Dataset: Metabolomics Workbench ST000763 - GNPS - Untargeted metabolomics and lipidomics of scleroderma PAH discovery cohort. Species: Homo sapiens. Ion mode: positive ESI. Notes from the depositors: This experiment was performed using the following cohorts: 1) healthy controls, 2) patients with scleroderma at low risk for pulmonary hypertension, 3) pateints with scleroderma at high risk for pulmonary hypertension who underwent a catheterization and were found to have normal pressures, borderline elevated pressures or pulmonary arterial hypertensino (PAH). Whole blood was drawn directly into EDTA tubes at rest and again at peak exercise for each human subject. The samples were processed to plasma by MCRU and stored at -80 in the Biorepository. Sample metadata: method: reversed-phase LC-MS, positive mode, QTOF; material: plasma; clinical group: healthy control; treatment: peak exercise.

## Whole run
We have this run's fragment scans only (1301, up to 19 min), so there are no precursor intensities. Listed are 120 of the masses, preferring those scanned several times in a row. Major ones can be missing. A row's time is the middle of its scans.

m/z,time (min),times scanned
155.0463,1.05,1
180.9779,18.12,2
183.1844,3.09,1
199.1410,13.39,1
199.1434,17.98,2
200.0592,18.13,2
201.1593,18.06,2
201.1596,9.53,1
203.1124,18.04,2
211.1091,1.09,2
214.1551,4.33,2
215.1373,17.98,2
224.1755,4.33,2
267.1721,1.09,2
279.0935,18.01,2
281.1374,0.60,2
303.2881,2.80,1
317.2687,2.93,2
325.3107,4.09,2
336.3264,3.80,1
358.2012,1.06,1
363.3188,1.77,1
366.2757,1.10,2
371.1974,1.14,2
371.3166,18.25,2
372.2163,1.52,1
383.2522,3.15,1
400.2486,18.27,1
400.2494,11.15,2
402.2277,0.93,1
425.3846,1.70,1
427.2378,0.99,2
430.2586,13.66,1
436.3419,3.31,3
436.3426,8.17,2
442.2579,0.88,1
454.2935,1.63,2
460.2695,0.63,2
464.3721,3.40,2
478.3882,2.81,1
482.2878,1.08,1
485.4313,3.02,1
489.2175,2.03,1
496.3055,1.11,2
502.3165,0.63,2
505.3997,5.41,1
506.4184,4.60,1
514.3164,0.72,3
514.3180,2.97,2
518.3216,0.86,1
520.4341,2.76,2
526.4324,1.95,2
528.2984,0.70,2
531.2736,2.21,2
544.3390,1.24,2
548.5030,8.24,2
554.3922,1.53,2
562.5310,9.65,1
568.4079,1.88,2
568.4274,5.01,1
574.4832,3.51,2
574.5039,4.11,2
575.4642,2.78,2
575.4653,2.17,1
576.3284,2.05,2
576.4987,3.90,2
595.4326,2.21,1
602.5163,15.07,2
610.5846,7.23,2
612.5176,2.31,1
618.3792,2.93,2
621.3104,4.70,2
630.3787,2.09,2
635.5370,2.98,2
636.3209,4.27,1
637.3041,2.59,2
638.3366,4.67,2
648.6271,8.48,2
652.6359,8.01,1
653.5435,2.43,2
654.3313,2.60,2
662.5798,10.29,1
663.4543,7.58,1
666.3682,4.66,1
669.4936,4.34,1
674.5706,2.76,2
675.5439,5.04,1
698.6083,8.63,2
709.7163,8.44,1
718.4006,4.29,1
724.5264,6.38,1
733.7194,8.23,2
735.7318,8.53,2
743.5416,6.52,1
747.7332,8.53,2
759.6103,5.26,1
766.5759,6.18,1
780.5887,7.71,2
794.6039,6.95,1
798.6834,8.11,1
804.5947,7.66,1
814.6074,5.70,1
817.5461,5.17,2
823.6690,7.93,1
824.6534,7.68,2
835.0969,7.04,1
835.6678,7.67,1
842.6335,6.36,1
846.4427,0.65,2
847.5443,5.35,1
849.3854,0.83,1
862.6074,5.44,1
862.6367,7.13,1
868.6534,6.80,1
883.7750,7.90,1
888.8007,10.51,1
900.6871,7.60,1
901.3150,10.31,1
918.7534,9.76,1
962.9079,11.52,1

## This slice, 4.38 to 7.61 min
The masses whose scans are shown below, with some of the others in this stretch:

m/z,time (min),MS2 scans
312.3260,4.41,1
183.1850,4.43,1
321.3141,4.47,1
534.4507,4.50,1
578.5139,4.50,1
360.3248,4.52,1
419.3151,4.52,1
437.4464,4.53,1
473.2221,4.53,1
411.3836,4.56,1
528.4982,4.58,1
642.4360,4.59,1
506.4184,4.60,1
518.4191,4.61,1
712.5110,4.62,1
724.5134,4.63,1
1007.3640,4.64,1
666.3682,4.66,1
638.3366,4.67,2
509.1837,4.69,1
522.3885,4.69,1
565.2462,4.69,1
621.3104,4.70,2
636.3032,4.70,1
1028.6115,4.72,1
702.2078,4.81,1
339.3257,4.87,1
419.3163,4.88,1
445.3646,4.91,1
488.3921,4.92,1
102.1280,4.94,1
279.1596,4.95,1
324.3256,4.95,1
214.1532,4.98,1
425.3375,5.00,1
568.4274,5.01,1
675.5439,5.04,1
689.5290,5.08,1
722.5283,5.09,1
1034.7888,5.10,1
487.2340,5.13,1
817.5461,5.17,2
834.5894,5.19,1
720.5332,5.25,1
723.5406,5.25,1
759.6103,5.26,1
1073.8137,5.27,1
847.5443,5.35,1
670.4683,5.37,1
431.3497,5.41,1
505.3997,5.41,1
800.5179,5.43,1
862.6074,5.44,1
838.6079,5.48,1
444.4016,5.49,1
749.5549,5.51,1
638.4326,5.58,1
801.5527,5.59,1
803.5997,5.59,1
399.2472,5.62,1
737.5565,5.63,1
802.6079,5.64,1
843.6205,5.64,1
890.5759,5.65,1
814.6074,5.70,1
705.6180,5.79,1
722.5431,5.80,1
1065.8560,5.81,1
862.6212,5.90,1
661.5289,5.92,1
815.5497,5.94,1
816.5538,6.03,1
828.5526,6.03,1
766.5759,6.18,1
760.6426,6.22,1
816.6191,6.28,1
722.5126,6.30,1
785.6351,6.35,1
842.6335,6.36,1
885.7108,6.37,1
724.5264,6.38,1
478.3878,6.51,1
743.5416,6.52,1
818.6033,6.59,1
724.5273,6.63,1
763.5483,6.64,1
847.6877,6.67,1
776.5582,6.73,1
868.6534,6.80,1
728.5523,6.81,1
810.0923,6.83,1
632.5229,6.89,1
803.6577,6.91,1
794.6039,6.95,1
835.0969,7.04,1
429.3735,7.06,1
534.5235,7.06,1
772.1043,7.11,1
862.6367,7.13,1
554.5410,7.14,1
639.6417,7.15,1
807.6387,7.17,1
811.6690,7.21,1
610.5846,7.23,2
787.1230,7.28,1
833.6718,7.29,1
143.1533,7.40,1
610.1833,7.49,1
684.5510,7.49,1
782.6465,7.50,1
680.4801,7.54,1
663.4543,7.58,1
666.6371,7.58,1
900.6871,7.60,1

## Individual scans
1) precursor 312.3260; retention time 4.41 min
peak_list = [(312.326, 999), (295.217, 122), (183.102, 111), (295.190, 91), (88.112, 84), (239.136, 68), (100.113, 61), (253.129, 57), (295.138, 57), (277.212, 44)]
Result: By mass alone: 100.113 C6H14N+, 88.112 C5H14N+.

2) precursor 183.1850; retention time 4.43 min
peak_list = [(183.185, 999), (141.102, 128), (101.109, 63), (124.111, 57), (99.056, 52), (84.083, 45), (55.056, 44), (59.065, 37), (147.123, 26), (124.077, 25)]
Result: No confident match or formula.

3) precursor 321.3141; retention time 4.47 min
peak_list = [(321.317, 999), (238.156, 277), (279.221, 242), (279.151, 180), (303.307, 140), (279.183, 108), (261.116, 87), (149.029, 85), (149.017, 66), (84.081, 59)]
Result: By mass alone: 84.081 C5H10N+. Often a marker: 84.081 (lysine or pipecolate immonium); isomers are possible.

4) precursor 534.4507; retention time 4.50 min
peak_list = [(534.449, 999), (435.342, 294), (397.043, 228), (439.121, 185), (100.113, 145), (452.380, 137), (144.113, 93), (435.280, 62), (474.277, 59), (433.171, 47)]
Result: By mass alone: 144.113 C6H14N3O+, 100.113 C6H14N+.

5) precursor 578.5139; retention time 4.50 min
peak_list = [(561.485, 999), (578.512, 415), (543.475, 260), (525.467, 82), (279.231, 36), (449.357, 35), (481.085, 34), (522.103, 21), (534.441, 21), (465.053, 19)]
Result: The ion is C36H68NO4+. A better scan would help confirm this.

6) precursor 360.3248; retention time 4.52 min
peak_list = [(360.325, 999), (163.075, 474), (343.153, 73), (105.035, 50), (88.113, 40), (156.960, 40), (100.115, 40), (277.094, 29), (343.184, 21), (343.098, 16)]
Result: Best ion formula, uncertain: C22H43NNaO+. Another ion of the same compound would help confirm this.

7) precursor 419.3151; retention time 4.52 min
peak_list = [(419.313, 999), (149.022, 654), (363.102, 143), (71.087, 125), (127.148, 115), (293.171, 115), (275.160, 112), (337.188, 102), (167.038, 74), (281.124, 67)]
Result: The ion is C26H43O4+.

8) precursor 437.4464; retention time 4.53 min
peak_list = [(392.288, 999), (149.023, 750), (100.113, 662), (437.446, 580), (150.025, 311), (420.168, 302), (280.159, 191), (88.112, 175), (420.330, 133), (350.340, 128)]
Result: Best ion formula, uncertain: C28H57N2O+. A better scan would help confirm this.

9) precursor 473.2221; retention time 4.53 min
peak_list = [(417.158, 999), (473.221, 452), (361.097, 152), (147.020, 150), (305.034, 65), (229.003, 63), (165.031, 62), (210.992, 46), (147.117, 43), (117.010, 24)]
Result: Formula candidates: C23H39O6P2+ 0.21.

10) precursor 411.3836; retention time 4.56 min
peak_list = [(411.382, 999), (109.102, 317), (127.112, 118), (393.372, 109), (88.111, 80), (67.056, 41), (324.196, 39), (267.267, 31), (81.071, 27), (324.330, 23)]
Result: Best ion formula, uncertain: C26H51O3+. A better scan would help confirm this. (p = 0.77)

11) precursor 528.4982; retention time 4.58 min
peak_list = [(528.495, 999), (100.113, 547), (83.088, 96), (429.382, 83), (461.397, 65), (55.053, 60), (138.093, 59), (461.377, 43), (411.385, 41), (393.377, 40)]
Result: By mass alone: 100.113 C6H14N+. Formula candidates: C32H66NO4+ 0.53.

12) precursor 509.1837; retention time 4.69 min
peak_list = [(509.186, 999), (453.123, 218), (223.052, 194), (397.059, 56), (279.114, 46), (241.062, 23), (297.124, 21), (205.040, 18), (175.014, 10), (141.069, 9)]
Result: Likely metal adduct ion. (p = 0.66)

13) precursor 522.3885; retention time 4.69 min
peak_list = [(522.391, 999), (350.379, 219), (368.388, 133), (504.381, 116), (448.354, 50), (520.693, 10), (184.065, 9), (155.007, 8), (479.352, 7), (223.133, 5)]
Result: Neutral losses: H2O to 504.381. Peaks explained: 504.381 C27H55NO5P+, 448.354 C24H51NO4P+, 368.388 C24H50NO+, 350.379 C24H48N+. A weak lead: LPE O-22:1, C27H56NO6P, [M+H]+. (p = 0.91)

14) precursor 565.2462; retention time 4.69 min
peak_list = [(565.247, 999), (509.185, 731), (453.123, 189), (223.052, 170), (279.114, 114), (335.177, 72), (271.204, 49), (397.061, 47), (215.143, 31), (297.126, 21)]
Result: Neutral losses: C4H8 to 509.185. Assigned product ions: 509.185 C25H35O7P2+, 453.123 C21H27O7P2+, 397.061 C17H19O7P2+, 335.177 C19H28O3P+, 279.114 C15H20O3P+, 223.052 C11H12O3P+. Best ion formula, uncertain: C29H43O7P2+. (p = 0.58)

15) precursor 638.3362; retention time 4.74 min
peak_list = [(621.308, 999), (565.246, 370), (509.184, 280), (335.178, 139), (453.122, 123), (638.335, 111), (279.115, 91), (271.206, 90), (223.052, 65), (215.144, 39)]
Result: Neutral losses: NH3 to 621.308. Fragment formulas: 621.308 C33H51O7P2+, 565.246 C29H43O7P2+, 509.184 C25H35O7P2+, 335.178 C19H28O3P+. Best ion formula, uncertain: C33H54NO7P2+. (p = 0.59).
Ranked candidates for C33H50O7P2 [M+NH4]+:
- CC(C)(C)c1ccc(OP2OCC3(CO2)COP(=O)(Oc2ccc(C(C)(C)C)cc2C(C)(C)C)OC3)c(C(C)(C)C)c1 0.39
- not listed 0.61

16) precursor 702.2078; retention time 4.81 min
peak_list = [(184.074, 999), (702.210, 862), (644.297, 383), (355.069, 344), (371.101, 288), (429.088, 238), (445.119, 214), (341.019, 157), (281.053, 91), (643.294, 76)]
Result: Likely siloxane background ion. (p = 0.95)

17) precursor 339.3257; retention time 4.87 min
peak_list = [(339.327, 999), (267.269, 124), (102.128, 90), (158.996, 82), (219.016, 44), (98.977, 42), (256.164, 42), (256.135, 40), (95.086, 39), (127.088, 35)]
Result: By mass alone: 127.088 C6H11N2O+, 102.128 C6H16N+, 95.086 C7H11+.

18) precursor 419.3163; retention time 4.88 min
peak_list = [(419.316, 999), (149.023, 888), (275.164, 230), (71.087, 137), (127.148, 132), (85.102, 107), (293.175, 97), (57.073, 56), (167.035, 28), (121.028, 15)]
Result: Fragments: 293.175 C17H25O4+, 275.164 C17H23O3+, 149.023 C8H5O3+, 127.148 C9H19+. Likely Diisononyl phthalate, CC(C)CCCCCCOC(=O)c1ccccc1C(=O)OCCCCCCC(C)C or a close isomer (C26H42O4, [M+H]+). (p = 0.76)

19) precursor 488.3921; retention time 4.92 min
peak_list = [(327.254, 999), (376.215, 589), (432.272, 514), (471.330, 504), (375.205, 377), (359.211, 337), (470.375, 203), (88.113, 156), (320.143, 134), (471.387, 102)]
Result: The ion is C27H54NO6+. A better scan would help confirm this.

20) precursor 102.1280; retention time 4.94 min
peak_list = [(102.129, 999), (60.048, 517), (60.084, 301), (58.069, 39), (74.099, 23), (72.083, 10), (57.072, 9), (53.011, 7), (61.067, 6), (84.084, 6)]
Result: Best ion formula, uncertain: C6H16N+.

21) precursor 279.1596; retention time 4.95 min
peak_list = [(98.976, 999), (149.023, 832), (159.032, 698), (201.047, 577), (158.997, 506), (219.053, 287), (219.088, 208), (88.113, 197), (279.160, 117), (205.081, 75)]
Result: Best ion formula, uncertain: C16H23O4+. May be an in-source fragment. Some main peaks are unassigned, so the spectrum may be mixed.

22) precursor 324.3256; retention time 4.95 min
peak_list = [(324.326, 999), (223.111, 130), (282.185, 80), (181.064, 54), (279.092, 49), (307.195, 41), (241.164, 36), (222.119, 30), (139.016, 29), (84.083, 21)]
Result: Unknown.

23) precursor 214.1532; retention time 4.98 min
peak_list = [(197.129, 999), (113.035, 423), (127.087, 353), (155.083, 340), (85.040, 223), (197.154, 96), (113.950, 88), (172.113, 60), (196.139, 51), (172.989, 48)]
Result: Not annotated.

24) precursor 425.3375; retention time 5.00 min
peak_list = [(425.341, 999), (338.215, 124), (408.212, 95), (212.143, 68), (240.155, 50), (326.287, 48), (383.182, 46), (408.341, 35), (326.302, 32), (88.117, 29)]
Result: Unassigned.

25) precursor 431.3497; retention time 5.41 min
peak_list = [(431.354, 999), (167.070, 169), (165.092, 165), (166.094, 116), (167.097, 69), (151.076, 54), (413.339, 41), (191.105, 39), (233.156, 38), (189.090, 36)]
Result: Neutral losses: H2O to 413.339. Formula candidates: C23H47N2O5+ 0.11.

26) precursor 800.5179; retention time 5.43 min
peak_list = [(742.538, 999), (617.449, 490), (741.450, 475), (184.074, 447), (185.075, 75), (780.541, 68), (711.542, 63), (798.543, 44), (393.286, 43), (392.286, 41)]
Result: Best ion formula, uncertain: C44H76NNaO8P+. (p = 0.77) Likely class: Glycerophospholipids.

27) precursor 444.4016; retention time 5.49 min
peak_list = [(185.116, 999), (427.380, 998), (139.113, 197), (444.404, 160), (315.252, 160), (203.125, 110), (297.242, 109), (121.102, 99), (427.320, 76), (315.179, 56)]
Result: Best ion formula, uncertain: C26H54NO4+. Another ion of the same compound would help confirm this. (p = 0.59)

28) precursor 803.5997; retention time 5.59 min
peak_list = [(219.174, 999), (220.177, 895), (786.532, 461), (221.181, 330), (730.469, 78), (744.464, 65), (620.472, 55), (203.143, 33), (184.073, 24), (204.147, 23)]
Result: A weak lead: SM 42:7;O2, C47H83N2O6P, [M+H]+. Another ion of the same compound would help confirm this. (p = 0.57)

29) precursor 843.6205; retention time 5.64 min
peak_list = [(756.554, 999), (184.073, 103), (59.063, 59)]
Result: Likely the lipid PC 38:4;O (C46H84NO9P, [M+NH4]+). Another ion of the same compound would help confirm this. (p = 0.71)

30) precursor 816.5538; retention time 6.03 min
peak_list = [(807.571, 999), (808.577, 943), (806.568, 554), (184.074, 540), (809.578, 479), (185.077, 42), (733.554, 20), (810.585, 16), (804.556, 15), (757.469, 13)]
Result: Best ion formula, uncertain: C45H80NNaO8P+. A better scan would help confirm this. Some main peaks are unassigned, so the spectrum may be mixed.

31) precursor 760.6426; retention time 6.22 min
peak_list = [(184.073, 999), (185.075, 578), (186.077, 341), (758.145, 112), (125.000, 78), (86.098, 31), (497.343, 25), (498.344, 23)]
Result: The ion is C43H88N2O6P+. What was isolated is the M+1 isotope of that ion.

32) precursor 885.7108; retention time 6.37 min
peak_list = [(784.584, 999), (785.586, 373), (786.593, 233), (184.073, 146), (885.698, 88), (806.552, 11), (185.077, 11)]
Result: Likely the lipid PC 42:3 (C50H94NO8P, [M+NH4]+). (p = 0.84)

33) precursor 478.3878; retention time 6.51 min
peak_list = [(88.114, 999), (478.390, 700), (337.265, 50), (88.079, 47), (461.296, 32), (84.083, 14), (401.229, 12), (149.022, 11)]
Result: Best ion formula, uncertain: C29H52NO4+. A better scan would help confirm this. Some main peaks are unassigned, so the spectrum may be mixed.

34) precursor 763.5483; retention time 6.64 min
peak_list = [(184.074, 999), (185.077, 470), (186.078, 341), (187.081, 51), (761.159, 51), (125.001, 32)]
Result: Best ion formula, uncertain: C44H77NO7P+. What was isolated is the M+1 isotope of that ion. (p = 0.61)

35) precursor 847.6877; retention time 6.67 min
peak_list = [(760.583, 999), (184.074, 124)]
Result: Fragments: 760.583 C42H83NO8P+, 184.074 C5H15NO4P+. Likely the lipid PC 39:1 (C47H92NO8P, [M+NH4]+). (p = 0.86)

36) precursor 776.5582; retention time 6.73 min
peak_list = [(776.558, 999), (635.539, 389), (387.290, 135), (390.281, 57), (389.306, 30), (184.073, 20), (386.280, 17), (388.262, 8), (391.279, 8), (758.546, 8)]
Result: Neutral losses: C2H8NO4P to 635.539. Assigned product ions: 390.281 C27H36NO+, 387.290 C25H39O3+. The ion is C45H79NO7P+.

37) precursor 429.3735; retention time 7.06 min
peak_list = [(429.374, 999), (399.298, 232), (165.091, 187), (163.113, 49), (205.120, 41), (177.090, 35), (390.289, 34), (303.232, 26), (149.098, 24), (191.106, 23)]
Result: The ion is C29H49O2+. A better scan would help confirm this.

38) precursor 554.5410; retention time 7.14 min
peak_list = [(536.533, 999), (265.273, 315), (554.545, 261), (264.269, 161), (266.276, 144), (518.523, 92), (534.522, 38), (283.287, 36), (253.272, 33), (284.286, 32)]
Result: Neutral losses: H2O to 536.533. Best ion formula, uncertain: C35H70NO3+. What was isolated is the M+2 isotope of that ion.

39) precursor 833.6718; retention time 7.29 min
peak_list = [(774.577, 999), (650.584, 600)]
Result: Best ion formula, uncertain: C46H94N2O8P+.

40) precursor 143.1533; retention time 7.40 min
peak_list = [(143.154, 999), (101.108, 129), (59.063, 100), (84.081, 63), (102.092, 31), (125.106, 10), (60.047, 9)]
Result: By mass alone: 84.081 C5H10N+. Often a marker: 84.081 (lysine or pipecolate immonium); isomers are possible.

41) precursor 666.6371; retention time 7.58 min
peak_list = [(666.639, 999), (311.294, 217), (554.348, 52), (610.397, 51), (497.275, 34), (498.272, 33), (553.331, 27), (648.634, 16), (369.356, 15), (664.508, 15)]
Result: Best ion formula, uncertain: C42H84NO4+. (p = 0.66).
Ranked candidates for C42H84NO4 [M]+:
- dimethylbis[2-(octadecanoyloxy)ethyl]azanium, CCCCCCCCCCCCCCCCCC(=O)OCC[N+](C)(C)CCOC(=O)CCCCCCCCCCCCCCCCC 0.36
- not listed 0.64

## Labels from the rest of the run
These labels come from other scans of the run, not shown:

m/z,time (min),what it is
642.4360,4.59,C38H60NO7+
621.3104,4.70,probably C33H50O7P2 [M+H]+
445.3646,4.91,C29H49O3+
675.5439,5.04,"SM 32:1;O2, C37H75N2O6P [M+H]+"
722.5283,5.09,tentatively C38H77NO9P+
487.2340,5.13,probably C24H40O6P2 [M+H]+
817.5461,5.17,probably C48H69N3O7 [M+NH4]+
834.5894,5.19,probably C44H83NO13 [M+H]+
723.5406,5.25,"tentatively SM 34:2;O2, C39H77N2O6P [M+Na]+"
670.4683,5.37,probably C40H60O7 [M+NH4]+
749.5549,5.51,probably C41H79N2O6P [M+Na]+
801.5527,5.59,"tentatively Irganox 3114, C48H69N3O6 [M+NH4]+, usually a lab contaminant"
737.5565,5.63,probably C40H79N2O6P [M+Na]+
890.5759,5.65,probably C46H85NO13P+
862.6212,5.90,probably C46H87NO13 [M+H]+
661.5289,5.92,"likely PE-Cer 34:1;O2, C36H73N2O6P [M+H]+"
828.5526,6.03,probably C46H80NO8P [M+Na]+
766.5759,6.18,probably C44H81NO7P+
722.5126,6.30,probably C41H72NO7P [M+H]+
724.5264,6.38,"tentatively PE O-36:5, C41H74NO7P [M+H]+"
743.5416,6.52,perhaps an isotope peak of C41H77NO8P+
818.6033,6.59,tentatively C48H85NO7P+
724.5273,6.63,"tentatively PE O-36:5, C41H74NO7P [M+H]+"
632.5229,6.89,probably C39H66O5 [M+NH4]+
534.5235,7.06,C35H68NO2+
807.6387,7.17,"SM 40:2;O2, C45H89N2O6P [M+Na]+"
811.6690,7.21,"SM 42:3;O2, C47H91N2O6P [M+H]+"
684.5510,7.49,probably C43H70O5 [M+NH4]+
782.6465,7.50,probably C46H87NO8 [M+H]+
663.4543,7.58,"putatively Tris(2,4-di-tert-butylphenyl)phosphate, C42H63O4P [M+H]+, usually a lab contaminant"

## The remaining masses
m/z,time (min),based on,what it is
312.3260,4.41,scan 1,not assigned
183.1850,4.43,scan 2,not assigned
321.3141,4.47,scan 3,not assigned
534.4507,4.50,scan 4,not assigned
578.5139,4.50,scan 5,probably C36H68NO4+
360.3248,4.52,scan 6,tentatively C22H43NNaO+
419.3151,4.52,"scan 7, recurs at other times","probably C26H43O4+ (perhaps background, or a peak's tail)"
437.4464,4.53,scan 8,tentatively C28H57N2O+
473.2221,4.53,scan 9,not assigned
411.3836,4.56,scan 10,tentatively C26H51O3+
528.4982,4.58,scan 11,not assigned
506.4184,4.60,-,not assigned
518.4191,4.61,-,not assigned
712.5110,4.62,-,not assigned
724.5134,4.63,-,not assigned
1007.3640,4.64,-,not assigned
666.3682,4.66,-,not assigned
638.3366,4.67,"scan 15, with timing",probably [M+NH4]+ of the molecule that gives 621.3104 (C33H50O7P2)
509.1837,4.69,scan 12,probably a metal adduct ion
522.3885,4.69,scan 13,"tentatively LPE O-22:1, C27H56NO6P [M+H]+"
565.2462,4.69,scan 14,tentatively C29H43O7P2+
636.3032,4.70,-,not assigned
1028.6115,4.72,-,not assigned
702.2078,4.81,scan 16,probably a siloxane background ion
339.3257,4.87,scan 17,not assigned
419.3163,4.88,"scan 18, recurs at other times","likely Diisononyl phthalate or an isomer, C26H42O4 [M+H]+, usually a lab contaminant (perhaps background, or a peak's tail)"
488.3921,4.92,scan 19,probably C27H54NO6+
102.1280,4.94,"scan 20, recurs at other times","tentatively C6H16N+ (perhaps background, or a peak's tail)"
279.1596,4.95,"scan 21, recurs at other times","tentatively C16H23O4+ (the spectrum may be mixed) (perhaps background, or a peak's tail)"
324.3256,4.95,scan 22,not assigned
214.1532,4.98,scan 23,not assigned
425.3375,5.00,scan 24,not assigned
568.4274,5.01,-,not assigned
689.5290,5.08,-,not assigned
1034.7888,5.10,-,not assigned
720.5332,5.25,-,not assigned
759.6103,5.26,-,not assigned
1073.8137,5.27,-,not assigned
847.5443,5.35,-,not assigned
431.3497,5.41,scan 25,not assigned
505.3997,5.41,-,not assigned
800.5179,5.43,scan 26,tentatively C44H76NNaO8P+
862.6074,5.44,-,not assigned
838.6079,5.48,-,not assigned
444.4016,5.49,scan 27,tentatively C26H54NO4+
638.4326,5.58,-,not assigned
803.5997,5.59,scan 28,"tentatively SM 42:7;O2, C47H83N2O6P [M+H]+"
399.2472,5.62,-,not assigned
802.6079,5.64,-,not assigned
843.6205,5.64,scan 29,"likely PC 38:4;O, C46H84NO9P [M+NH4]+"
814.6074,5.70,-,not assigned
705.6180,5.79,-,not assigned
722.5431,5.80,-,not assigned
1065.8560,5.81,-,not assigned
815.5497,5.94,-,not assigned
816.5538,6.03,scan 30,tentatively C45H80NNaO8P+ (the spectrum may be mixed)
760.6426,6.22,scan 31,perhaps an isotope peak of C43H88N2O6P+
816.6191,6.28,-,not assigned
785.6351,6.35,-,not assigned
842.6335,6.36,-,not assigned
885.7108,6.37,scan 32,"likely PC 42:3, C50H94NO8P [M+NH4]+"
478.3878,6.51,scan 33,tentatively C29H52NO4+ (the spectrum may be mixed)
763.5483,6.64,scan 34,perhaps an isotope peak of C44H77NO7P+
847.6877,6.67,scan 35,"likely PC 39:1, C47H92NO8P [M+NH4]+"
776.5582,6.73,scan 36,probably C45H79NO7P+
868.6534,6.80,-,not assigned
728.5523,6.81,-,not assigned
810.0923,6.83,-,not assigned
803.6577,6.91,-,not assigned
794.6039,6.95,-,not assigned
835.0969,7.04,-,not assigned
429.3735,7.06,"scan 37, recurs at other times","probably C29H49O2+ (perhaps background, or a peak's tail)"
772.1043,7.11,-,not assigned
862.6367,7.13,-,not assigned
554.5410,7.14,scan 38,perhaps an isotope peak of C35H70NO3+
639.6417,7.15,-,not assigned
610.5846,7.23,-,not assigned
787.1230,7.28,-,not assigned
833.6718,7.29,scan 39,tentatively C46H94N2O8P+
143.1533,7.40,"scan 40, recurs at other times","not assigned (perhaps background, or a peak's tail)"
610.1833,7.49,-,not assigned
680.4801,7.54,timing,"probably [M+NH4]+ of the molecule that gives 663.4543 (putatively Tris(2,4-di-tert-butylphenyl)phosphate), usually a lab contaminant"
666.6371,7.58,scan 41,tentatively C42H84NO4+
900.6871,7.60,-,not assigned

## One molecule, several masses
- At 4.70 min, 2 masses probably come from one molecule, C33H50O7P2: 621.3104 [M+H]+ and 638.3366 [M+NH4]+.
- At 7.58 min, 2 masses probably come from one molecule, putatively Tris(2,4-di-tert-butylphenyl)phosphate (C42H63O4P), usually a lab contaminant: 663.4543 [M+H]+ and 680.4801 [M+NH4]+.